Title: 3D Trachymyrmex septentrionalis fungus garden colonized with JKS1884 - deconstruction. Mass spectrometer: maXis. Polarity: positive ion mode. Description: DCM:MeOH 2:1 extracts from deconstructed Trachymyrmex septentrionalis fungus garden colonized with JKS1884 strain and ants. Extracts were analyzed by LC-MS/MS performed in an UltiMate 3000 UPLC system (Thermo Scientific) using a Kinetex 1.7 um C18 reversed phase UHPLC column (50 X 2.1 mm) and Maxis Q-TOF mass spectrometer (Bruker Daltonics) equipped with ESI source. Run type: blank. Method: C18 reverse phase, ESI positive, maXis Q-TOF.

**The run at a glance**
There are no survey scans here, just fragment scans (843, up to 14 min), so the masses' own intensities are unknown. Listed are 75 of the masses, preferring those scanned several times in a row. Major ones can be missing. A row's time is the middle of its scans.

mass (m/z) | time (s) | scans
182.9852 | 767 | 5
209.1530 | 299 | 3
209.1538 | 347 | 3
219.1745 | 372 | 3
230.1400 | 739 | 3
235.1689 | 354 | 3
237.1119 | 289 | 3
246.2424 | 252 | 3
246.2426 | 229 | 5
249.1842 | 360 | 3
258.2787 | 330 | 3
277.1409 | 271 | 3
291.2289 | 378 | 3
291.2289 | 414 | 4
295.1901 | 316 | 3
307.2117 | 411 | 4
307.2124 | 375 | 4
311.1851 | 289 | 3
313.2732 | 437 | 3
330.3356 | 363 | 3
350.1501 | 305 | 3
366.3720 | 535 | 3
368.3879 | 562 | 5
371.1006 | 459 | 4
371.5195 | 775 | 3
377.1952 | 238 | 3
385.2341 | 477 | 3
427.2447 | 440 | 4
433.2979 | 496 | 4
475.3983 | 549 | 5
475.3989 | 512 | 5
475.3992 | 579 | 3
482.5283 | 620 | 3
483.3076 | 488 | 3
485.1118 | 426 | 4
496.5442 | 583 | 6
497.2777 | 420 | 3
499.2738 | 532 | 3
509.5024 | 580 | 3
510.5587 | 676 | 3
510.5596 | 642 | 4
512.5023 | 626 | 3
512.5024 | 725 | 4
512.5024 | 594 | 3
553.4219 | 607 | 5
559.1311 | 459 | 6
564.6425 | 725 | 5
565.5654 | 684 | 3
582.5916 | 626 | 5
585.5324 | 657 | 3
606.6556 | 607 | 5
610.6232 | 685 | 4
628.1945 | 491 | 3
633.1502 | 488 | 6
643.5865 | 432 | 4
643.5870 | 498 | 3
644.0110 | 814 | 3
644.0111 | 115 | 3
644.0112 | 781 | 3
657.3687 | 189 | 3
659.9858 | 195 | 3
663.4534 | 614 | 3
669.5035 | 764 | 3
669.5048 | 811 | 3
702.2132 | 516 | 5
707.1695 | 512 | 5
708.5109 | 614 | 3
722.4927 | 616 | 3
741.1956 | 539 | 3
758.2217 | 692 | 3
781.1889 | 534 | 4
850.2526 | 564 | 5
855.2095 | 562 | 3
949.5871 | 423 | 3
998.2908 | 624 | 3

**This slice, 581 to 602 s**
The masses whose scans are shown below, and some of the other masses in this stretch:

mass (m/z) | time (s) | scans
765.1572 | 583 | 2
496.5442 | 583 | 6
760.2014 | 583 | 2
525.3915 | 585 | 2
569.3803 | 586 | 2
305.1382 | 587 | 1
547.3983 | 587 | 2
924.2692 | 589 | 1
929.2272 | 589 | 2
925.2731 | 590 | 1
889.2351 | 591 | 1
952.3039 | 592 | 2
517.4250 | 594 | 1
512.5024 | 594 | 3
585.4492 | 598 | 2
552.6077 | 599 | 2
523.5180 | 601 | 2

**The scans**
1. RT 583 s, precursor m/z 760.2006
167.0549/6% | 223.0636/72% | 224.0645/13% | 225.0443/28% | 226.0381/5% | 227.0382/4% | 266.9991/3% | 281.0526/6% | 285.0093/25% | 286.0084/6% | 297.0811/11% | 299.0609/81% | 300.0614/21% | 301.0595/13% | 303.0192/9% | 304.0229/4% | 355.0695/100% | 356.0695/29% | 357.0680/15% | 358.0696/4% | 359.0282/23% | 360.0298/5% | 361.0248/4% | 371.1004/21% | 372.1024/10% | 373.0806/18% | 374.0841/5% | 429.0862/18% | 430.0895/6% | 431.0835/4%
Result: Reads as siloxane background ion. Confidence 0.95.

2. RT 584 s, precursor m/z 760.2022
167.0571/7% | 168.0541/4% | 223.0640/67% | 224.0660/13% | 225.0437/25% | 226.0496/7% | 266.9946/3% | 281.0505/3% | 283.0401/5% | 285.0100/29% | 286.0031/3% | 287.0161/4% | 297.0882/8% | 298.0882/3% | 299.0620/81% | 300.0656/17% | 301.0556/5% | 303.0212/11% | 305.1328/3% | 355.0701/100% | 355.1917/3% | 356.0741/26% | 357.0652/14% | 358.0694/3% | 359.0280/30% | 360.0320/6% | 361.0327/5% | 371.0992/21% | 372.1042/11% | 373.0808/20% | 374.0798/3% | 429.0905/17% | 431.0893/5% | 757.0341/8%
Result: Reads as siloxane background ion. Confidence 0.95.

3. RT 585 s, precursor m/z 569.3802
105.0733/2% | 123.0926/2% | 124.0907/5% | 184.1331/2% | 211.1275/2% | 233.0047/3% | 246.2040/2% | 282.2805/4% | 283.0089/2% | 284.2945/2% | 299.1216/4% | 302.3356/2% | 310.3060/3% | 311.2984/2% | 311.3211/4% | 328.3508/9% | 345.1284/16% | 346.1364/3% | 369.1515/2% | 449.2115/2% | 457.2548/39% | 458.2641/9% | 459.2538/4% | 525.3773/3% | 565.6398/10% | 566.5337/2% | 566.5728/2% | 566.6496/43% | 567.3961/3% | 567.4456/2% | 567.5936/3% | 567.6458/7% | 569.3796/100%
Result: Best ion formula, uncertain: C33H54NaO6+.

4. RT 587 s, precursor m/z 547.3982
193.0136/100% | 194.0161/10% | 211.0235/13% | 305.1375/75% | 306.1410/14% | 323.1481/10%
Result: Likely formula C33H54O6 ([M+H]+, ion C33H55O6+). Confidence 0.97. Class: Benzene and substituted derivatives.
Peak assignments: 193.0136 C9H5O5+ | 211.0235 C9H7O6+ | 305.1375 C17H21O5+ | 323.1481 C17H23O6+
Structure candidates for C33H54O6 [M+H]+, most likely first: Tris(2-ethylhexyl)trimellitate, CCCCC(CC)COC(=O)c1ccc(C(=O)OCC(CC)CCCC)c(C(=O)OCC(CC)CCCC)c1 (0.27) | trioctyl benzene-1,2,4-tricarboxylate, CCCCCCCCOC(=O)c1ccc(C(=O)OCCCCCCCC)c(C(=O)OCCCCCCCC)c1 (0.19) | tris(6-methylheptyl) benzene-1,2,4-tricarboxylate, CC(C)CCCCCOC(=O)c1ccc(C(=O)OCCCCCC(C)C)c(C(=O)OCCCCCC(C)C)c1 (0.05) | trioctan-2-yl benzene-1,2,4-tricarboxylate, CCCCCCC(C)OC(=O)c1ccc(C(=O)OC(C)CCCCCC)c(C(=O)OC(C)CCCCCC)c1 (0.04) | not listed (0.45)

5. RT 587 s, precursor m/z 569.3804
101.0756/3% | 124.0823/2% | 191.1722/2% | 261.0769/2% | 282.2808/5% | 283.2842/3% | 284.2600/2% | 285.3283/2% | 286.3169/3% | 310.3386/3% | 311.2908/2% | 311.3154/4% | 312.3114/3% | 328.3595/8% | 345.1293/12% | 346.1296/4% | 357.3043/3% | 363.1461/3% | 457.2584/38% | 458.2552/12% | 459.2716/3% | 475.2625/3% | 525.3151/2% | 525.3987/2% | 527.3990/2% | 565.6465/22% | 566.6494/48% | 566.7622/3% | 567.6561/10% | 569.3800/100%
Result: Comes out with scan 4, and the two masses fit one molecule, C33H54O6, as [M+H]+ there and [M+Na]+ here. That would make the ion C33H54NaO6+.

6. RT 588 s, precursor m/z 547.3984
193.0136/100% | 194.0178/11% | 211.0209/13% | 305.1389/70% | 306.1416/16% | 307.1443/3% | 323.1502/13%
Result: Likely formula C33H54O6 ([M+H]+, ion C33H55O6+). Confidence 0.96.
Peak assignments: 193.0136 C9H5O5+ | 305.1389 C17H21O5+ | 323.1502 C17H23O6+
Structure candidates for C33H54O6 [M+H]+, most likely first: Tris(2-ethylhexyl)trimellitate, CCCCC(CC)COC(=O)c1ccc(C(=O)OCC(CC)CCCC)c(C(=O)OCC(CC)CCCC)c1 (0.27) | trioctyl benzene-1,2,4-tricarboxylate, CCCCCCCCOC(=O)c1ccc(C(=O)OCCCCCCCC)c(C(=O)OCCCCCCCC)c1 (0.19) | tris(6-methylheptyl) benzene-1,2,4-tricarboxylate, CC(C)CCCCCOC(=O)c1ccc(C(=O)OCCCCCC(C)C)c(C(=O)OCCCCCC(C)C)c1 (0.05) | trioctan-2-yl benzene-1,2,4-tricarboxylate, CCCCCCC(C)OC(=O)c1ccc(C(=O)OC(C)CCCCCC)c(C(=O)OC(C)CCCCCC)c1 (0.04) | not listed (0.45)

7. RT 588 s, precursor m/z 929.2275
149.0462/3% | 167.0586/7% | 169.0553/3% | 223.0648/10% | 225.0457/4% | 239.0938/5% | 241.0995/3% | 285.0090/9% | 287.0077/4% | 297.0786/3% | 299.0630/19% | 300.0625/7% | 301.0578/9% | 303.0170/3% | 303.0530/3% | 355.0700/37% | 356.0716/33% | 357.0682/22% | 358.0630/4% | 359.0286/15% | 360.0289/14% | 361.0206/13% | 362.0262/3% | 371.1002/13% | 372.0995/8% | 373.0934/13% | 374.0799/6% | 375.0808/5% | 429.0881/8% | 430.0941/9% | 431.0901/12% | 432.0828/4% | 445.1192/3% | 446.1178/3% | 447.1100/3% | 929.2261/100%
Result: Reads as siloxane background ion. Confidence 0.95.

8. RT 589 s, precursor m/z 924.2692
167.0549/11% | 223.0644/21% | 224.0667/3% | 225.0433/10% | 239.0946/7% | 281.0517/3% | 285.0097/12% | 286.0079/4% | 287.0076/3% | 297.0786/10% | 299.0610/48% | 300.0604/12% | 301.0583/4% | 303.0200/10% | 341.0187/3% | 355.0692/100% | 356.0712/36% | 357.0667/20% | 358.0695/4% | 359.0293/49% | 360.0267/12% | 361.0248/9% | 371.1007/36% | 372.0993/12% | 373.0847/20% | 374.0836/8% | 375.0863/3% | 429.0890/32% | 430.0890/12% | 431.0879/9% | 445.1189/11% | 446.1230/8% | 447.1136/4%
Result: Reads as siloxane background ion. Confidence 0.95.

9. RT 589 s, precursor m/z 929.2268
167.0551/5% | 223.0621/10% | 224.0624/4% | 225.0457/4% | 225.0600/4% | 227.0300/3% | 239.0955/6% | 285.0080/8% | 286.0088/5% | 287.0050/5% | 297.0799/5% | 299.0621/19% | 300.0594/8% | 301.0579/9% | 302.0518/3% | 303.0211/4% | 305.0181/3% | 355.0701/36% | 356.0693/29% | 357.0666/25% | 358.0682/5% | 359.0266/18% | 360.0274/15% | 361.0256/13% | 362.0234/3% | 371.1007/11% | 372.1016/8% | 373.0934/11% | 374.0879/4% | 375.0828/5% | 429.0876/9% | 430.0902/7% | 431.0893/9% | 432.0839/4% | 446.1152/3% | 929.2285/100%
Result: Reads as siloxane background ion. Confidence 0.95.

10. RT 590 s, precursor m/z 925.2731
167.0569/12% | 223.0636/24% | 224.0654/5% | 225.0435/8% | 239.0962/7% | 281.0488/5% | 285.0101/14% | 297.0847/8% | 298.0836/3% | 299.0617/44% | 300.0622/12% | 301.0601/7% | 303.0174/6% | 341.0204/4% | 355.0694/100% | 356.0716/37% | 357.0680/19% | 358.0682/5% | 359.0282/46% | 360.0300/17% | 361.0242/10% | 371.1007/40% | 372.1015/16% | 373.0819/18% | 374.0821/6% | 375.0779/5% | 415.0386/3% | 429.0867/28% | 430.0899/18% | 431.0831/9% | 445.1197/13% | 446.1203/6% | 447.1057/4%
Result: Reads as siloxane background ion. Confidence 0.95.

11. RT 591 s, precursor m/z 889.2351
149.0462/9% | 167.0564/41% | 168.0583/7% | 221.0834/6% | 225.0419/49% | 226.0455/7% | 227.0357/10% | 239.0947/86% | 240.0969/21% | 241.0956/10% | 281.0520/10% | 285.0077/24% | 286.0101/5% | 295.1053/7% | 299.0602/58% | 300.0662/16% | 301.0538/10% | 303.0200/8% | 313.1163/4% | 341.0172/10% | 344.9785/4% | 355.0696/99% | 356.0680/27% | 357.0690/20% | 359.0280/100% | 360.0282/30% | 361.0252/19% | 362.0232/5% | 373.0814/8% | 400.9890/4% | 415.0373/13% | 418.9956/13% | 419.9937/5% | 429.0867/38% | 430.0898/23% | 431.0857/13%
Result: Reads as siloxane background ion. Confidence 0.95.

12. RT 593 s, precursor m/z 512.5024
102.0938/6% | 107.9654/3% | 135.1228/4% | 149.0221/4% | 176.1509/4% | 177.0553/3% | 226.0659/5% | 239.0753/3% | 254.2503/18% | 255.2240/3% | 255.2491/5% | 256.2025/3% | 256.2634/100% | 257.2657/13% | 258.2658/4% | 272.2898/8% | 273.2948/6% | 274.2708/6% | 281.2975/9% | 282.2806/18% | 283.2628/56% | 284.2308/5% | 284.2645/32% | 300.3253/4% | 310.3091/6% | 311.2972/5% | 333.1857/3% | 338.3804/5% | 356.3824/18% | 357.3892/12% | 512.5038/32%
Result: Composition C32H66NO3+; not identified further. A better scan would help confirm this. Confidence 0.95.
Peak assignments: 256.2634 C16H34NO+ | 282.2806 C18H36NO+ | 283.2628 C18H35O2+ | 338.3804 C23H48N+ | 512.5038 C32H66NO3+ precursor

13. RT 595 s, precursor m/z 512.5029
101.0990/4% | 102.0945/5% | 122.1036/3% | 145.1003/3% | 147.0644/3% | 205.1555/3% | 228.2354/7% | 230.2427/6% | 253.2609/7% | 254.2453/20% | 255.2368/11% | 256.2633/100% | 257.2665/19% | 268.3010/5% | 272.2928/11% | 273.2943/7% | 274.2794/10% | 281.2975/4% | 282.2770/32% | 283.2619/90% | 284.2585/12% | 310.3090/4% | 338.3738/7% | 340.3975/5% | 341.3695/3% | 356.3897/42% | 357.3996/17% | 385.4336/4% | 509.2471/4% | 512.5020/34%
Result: Composition C32H66NO3+; not identified further.

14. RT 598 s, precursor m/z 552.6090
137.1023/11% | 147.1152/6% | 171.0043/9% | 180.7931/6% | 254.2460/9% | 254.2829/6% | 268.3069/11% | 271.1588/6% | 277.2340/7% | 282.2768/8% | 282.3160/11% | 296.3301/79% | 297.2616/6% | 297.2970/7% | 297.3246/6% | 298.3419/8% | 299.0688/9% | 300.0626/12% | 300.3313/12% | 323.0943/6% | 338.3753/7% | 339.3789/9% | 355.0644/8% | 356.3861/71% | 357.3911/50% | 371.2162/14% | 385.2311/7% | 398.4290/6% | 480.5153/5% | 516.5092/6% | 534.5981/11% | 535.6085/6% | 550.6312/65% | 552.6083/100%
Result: Best ion formula, uncertain: C37H78NO+. A better scan would help confirm this.

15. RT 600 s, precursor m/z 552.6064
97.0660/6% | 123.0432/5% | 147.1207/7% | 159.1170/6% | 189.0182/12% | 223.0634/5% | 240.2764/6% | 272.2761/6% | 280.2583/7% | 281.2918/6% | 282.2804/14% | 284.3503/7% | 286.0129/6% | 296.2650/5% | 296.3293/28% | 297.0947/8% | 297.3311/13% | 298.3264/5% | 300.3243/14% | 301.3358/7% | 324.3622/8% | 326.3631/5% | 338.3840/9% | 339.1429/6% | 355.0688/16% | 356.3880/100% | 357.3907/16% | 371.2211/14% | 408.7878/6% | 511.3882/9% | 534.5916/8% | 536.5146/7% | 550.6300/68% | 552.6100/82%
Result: Best ion formula, uncertain: C37H78NO+.

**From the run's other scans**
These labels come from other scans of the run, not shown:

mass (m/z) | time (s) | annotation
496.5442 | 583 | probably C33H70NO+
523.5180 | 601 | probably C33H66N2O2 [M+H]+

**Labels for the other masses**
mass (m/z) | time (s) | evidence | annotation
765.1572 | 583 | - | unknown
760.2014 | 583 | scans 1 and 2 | probably a siloxane background ion
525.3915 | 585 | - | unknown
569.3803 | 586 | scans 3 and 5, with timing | probably [M+Na]+ of the molecule that gives 547.3983 (C33H54O6)
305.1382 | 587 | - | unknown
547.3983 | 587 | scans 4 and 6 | probably C33H54O6 [M+H]+
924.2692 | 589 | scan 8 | probably a siloxane background ion
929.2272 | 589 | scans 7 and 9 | probably a siloxane background ion
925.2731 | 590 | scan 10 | probably a siloxane background ion
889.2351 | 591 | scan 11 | probably a siloxane background ion
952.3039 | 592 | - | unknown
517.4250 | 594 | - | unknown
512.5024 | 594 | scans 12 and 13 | probably C32H66NO3+
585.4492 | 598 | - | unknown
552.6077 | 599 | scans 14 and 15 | tentatively C37H78NO+

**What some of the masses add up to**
- At 587 s, 2 masses probably come from one molecule, C33H54O6: 547.3983 [M+H]+ and 569.3803 [M+Na]+.